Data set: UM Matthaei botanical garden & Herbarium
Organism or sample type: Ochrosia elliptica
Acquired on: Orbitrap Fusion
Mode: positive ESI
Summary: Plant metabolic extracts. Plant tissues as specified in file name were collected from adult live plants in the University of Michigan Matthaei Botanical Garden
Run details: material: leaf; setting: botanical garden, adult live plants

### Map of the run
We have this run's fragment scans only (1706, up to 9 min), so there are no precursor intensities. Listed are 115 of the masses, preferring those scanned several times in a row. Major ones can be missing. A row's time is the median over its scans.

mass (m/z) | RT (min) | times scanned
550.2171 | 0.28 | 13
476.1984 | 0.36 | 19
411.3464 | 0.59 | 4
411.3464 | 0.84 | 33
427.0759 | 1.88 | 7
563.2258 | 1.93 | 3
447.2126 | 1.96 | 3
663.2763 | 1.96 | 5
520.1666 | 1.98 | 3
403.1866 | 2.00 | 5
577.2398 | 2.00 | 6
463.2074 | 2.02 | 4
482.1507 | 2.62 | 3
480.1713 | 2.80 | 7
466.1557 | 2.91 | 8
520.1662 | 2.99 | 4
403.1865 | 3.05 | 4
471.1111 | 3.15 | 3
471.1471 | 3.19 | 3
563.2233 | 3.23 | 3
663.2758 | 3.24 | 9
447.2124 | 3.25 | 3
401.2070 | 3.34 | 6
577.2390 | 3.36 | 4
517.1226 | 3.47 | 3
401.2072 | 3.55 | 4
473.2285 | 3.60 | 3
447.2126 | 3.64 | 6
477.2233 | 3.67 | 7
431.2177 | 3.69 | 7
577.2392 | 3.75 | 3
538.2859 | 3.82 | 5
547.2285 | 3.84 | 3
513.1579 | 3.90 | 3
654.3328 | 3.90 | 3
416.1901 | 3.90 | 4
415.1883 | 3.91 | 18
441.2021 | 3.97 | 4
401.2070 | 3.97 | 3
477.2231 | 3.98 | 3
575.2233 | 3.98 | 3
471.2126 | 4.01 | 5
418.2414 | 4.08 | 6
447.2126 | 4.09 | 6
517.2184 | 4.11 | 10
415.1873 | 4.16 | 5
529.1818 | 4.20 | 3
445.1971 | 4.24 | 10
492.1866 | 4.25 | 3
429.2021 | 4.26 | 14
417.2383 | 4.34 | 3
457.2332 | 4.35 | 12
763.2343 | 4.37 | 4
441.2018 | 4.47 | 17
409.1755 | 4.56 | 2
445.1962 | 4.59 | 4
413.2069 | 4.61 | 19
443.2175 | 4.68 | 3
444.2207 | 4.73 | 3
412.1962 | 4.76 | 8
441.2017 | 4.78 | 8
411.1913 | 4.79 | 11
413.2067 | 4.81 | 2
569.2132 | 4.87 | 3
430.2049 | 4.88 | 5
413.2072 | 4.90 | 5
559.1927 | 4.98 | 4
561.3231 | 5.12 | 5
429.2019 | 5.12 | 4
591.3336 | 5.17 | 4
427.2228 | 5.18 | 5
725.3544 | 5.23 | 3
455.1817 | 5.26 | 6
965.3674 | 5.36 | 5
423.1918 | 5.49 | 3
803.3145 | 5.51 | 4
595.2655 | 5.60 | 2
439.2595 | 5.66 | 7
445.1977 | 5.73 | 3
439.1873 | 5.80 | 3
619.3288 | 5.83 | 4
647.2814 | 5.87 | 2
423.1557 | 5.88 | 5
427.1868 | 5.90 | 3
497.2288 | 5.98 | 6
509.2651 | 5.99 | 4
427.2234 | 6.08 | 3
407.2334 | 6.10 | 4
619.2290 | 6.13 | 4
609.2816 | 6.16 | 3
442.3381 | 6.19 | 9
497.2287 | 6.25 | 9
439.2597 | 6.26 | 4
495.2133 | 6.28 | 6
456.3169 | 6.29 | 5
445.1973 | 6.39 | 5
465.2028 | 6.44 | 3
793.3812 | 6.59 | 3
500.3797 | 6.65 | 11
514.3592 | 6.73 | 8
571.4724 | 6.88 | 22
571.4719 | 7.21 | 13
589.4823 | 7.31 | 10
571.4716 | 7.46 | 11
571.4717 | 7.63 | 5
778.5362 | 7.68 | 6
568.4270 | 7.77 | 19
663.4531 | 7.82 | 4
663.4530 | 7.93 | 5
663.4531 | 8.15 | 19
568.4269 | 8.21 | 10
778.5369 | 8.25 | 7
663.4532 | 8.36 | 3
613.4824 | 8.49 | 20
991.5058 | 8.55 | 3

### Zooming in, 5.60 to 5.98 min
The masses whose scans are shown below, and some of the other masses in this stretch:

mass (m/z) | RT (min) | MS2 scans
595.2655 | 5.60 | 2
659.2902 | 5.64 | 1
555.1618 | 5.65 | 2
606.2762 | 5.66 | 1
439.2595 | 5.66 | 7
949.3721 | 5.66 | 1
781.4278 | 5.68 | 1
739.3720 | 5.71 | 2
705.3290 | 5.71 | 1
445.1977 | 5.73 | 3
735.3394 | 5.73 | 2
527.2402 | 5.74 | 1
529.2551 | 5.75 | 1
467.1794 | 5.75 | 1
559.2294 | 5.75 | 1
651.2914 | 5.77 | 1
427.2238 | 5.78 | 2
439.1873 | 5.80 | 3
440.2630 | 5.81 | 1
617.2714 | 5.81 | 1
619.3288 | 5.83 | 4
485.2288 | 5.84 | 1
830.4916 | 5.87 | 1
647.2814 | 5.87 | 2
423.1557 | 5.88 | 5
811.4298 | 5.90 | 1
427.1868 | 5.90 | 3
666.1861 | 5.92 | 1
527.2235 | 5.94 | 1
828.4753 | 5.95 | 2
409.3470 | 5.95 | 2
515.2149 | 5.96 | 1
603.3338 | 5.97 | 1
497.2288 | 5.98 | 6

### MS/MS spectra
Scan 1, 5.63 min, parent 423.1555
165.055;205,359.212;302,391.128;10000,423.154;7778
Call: Ion formula probably C23H23N2O6+. Confidence 0.51.
Peaks: m/z 423.154 C23H23N2O6+ precursor; m/z 391.128 C22H19N2O5+ (loss of CH4O)

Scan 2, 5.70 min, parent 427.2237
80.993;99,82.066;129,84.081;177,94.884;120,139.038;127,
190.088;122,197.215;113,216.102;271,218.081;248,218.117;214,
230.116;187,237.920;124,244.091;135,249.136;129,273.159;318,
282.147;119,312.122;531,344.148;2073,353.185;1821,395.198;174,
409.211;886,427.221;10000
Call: Ion formula probably C24H31N2O5+. Confidence 0.79.
Peaks: m/z 427.221 C24H31N2O5+ precursor; m/z 409.211 C24H29N2O4+ (loss of H2O); m/z 395.198 C23H27N2O4+ (loss of CH4O); m/z 353.185 C21H25N2O3+ (loss of C3H6O2); m/z 344.148 C19H22NO5+ (loss of C5H9N); m/z 312.122 C18H18NO4+; m/z 218.117 C13H16NO2+; m/z 218.081 C12H12NO3+; m/z 216.102 C13H14NO2+; m/z 139.038 C7H7O3+; m/z 84.081 C5H10N+; m/z 82.066 C5H8N+

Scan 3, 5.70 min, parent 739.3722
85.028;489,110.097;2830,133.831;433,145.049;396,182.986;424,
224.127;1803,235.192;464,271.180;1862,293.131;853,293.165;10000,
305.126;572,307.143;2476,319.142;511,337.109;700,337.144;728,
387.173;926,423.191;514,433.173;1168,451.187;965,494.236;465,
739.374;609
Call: By mass alone: 110.097 C7H12N+. Ranked ion formulas (unconfirmed): C43H55N4O3S2+ 0.11. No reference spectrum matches.

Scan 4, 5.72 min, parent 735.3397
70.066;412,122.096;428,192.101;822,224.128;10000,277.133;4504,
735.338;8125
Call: Ranked ion formulas (unconfirmed): C29H55N2O19+ 0.21. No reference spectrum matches.

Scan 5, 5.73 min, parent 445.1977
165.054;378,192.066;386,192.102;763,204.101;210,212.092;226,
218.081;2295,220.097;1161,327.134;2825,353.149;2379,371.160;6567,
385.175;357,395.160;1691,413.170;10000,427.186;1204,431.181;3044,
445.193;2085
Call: Ion C23H29N2O7+, likely [M+H]+ of C23H28N2O7; structure open. Confidence 0.86.
Peaks: m/z 445.193 C23H29N2O7+ precursor; m/z 431.181 C22H27N2O7+ (loss of CH2); m/z 427.186 C23H27N2O6+ (loss of H2O); m/z 413.170 C22H25N2O6+ (loss of CH4O); m/z 395.160 C22H23N2O5+; m/z 371.160 C20H23N2O5+ (loss of C3H6O2); m/z 353.149 C20H21N2O4+ (loss of C3H8O3); m/z 327.134 C18H19N2O4+; m/z 220.097 C12H14NO3+; m/z 218.081 C12H12NO3+; m/z 192.102 C11H14NO2+

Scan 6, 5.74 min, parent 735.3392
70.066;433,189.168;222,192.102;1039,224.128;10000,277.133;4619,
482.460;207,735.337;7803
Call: Ranked ion formulas (unconfirmed): C29H55N2O19+ 0.26. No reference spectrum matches.

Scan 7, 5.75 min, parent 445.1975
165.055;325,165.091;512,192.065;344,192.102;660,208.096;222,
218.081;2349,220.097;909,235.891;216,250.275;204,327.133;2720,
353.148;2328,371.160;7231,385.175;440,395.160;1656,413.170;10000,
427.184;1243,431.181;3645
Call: Ion C23H29N2O7+, likely [M+H]+ of C23H28N2O7; structure open. Confidence 0.86. Class: Indoles and derivatives.
Peaks: m/z 431.181 C22H27N2O7+ (loss of CH2); m/z 413.170 C22H25N2O6+ (loss of CH4O); m/z 395.160 C22H23N2O5+; m/z 385.175 C21H25N2O5+ (loss of C2H4O2); m/z 371.160 C20H23N2O5+ (loss of C3H6O2); m/z 353.148 C20H21N2O4+ (loss of C3H8O3); m/z 327.133 C18H19N2O4+; m/z 220.097 C12H14NO3+; m/z 218.081 C12H12NO3+; m/z 192.102 C11H14NO2+; m/z 165.091 C10H13O2+

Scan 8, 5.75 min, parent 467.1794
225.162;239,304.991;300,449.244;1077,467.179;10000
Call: Appears at about the same time as scan 5, and together they fit one molecule, C23H28N2O7, as [M+H]+ there and [M+Na]+ here. That would make the ion C23H28N2NaO7+.

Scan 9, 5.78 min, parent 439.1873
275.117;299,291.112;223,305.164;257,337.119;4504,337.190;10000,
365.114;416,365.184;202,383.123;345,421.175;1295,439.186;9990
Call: Ion formula probably C24H27N2O6+. Confidence 0.51.
Peaks: m/z 439.186 C24H27N2O6+ precursor; m/z 421.175 C24H25N2O5+ (loss of H2O); m/z 365.114 C20H17N2O5+ (loss of C4H10O); m/z 337.190 C21H25N2O2+; m/z 337.119 C19H17N2O4+

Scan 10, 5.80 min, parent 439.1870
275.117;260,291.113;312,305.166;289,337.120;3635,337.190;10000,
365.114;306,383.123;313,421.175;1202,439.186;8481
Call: Ion formula probably C24H27N2O6+. Confidence 0.51.
Peaks: m/z 439.186 C24H27N2O6+ precursor; m/z 421.175 C24H25N2O5+ (loss of H2O); m/z 337.190 C21H25N2O2+; m/z 337.120 C19H17N2O4+

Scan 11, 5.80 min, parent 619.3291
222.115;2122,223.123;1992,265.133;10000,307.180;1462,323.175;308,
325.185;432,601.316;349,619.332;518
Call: Ion formula probably C28H52NaO13+. This ion alone may not settle the call. Some main peaks are unassigned, so the spectrum may be mixed.

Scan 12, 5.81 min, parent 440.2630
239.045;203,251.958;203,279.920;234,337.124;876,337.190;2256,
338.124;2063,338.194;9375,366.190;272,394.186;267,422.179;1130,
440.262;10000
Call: Ion formula probably C26H35N2O4+. The selected precursor is its M+1 isotope peak.

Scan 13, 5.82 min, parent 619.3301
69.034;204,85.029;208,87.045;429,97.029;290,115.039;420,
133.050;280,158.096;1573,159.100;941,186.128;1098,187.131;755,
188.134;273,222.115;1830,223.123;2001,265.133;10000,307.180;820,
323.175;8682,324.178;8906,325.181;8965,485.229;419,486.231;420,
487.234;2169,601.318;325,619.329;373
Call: Ion formula probably C38H43N4O4+. Confidence 0.51.
Peaks: m/z 619.329 C38H43N4O4+ precursor; m/z 487.234 C28H31N4O4+; m/z 325.181 C21H25O3+; m/z 324.178 C15H24N4O4+•; m/z 323.175 C20H23N2O2+; m/z 307.180 C20H23N2O+; m/z 265.133 C17H17N2O+; m/z 223.123 C15H15N2+; m/z 222.115 C15H14N2+•; m/z 186.128 C13H16N+; m/z 158.096 C11H12N+; m/z 115.039 C5H7O3+; m/z 87.045 C4H7O2+

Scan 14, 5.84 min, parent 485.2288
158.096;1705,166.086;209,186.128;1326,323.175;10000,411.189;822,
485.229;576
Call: Ion formula probably C26H33N2O7+. Confidence 0.60.
Peaks: m/z 485.229 C26H33N2O7+ precursor; m/z 323.175 C20H23N2O2+; m/z 186.128 C13H16N+; m/z 158.096 C11H12N+

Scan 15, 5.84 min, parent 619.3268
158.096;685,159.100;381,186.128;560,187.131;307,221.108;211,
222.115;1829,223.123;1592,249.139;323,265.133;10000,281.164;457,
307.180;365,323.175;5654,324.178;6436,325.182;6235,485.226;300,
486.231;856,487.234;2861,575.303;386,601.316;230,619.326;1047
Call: Ion formula probably C38H43N4O4+. Confidence 0.51.
Peaks: m/z 619.326 C38H43N4O4+ precursor; m/z 487.234 C28H31N4O4+; m/z 325.182 C21H25O3+; m/z 324.178 C15H24N4O4+•; m/z 323.175 C20H23N2O2+; m/z 281.164 C18H21N2O+; m/z 265.133 C17H17N2O+; m/z 223.123 C15H15N2+; m/z 222.115 C15H14N2+•; m/z 186.128 C13H16N+; m/z 158.096 C11H12N+

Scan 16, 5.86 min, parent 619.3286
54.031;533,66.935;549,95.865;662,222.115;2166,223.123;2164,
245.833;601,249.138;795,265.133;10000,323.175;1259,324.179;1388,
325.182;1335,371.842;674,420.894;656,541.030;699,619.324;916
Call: Ion formula probably C28H52NaO13+. This ion alone may not settle the call. Some main peaks are unassigned, so the spectrum may be mixed.

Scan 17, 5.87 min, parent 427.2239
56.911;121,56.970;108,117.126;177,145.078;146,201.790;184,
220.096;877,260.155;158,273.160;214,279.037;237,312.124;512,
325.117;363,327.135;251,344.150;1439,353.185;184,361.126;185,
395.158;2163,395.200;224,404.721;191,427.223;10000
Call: Ion formula probably C24H31N2O5+. A better scan would help confirm this. Confidence 0.73.
Peaks: m/z 427.223 C24H31N2O5+ precursor; m/z 353.185 C21H25N2O3+ (loss of C3H6O2); m/z 344.150 C19H22NO5+ (loss of C5H9N); m/z 327.135 C18H19N2O4+; m/z 325.117 C18H17N2O4+; m/z 312.124 C18H18NO4+; m/z 273.160 C16H21N2O2+; m/z 220.096 C12H14NO3+

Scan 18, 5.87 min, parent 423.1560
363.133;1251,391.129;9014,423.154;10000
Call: Ion C23H23N2O6+, likely [M+H]+ of C23H22N2O6; structure open. Confidence 0.92.
Peaks: m/z 423.154 C23H23N2O6+ precursor; m/z 391.129 C22H19N2O5+ (loss of CH4O); m/z 363.133 C21H19N2O4+ (loss of C2H4O2)

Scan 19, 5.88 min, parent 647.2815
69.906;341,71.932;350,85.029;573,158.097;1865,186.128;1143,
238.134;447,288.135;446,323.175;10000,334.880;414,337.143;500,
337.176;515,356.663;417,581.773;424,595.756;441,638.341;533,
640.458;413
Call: Neutral losses: C12H20O10 to 323.175. By mass alone: 158.097 C11H12N+, 85.029 C4H5O2+. Ranked ion formulas (unconfirmed): C32H43N2O12+ 0.09. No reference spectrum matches.

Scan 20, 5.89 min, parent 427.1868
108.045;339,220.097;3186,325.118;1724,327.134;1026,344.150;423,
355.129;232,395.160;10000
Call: Ion C23H27N2O6+, likely [M+H]+ of C23H26N2O6; structure open. Confidence 0.71.
Peaks: m/z 395.160 C22H23N2O5+ (loss of CH4O); m/z 344.150 C19H22NO5+ (loss of C4H5NO); m/z 327.134 C18H19N2O4+; m/z 325.118 C18H17N2O4+; m/z 220.097 C12H14NO3+

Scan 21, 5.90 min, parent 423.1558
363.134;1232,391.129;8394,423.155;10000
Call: Ion C23H23N2O6+, likely [M+H]+ of C23H22N2O6; structure open. Confidence 0.92.
Peaks: m/z 423.155 C23H23N2O6+ precursor; m/z 391.129 C22H19N2O5+ (loss of CH4O); m/z 363.134 C21H19N2O4+ (loss of C2H4O2)

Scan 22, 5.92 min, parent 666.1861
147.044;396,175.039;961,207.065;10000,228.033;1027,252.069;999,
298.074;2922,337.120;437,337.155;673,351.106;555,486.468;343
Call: Ranked ion formulas (unconfirmed): C30H36NO14S+ 0.67. Under C30H36NO14S+: fragment formulas: 298.074 C13H16NO5S+, 252.069 C12H14NO3S+, 228.033 C9H10NO4S+, 207.065 C11H11O4+, 175.039 C10H7O3+. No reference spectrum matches.

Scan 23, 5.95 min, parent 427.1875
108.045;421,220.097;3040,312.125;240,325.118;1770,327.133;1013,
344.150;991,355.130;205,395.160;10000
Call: Ion C23H27N2O6+, likely [M+H]+ of C23H26N2O6; structure open. Confidence 0.71.
Peaks: m/z 395.160 C22H23N2O5+ (loss of CH4O); m/z 344.150 C19H22NO5+ (loss of C4H5NO); m/z 327.133 C18H19N2O4+; m/z 325.118 C18H17N2O4+; m/z 220.097 C12H14NO3+; m/z 108.045 C6H6NO+

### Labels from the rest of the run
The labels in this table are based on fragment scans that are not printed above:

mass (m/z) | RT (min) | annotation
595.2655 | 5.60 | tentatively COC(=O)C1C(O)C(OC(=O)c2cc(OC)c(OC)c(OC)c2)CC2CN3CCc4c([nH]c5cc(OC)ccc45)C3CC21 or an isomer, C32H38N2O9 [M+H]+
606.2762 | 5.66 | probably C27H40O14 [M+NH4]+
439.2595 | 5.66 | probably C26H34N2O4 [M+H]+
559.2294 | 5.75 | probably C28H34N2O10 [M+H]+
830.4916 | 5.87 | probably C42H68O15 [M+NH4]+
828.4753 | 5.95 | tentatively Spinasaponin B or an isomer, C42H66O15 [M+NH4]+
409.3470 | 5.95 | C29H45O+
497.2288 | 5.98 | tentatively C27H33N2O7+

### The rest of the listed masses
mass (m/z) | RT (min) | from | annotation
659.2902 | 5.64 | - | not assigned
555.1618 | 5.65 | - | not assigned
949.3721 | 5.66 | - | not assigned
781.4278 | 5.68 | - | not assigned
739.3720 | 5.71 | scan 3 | not assigned
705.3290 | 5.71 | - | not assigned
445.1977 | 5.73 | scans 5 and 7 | probably C23H28N2O7 [M+H]+
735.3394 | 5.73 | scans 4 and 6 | not assigned
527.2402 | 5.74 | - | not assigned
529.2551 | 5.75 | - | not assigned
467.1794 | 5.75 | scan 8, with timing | probably [M+Na]+ of the molecule that gives 445.1977 (C23H28N2O7)
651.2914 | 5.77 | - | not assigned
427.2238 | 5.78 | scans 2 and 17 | tentatively C24H31N2O5+
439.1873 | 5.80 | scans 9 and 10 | tentatively C24H27N2O6+
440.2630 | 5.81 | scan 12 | perhaps an isotope peak of C26H35N2O4+
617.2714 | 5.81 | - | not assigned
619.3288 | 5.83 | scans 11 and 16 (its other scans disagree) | tentatively C28H52NaO13+ (the spectrum may be mixed)
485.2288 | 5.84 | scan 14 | tentatively C26H33N2O7+
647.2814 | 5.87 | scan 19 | not assigned
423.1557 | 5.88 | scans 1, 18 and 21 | probably C23H22N2O6 [M+H]+
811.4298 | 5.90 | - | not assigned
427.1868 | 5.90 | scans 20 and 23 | probably C23H26N2O6 [M+H]+
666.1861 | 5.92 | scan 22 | not assigned
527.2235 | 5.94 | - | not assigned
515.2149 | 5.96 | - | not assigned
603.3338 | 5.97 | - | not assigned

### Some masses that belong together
- At 5.73 min, 2 masses probably come from one molecule, C23H28N2O7: 445.1977 [M+H]+ and 467.1794 [M+Na]+.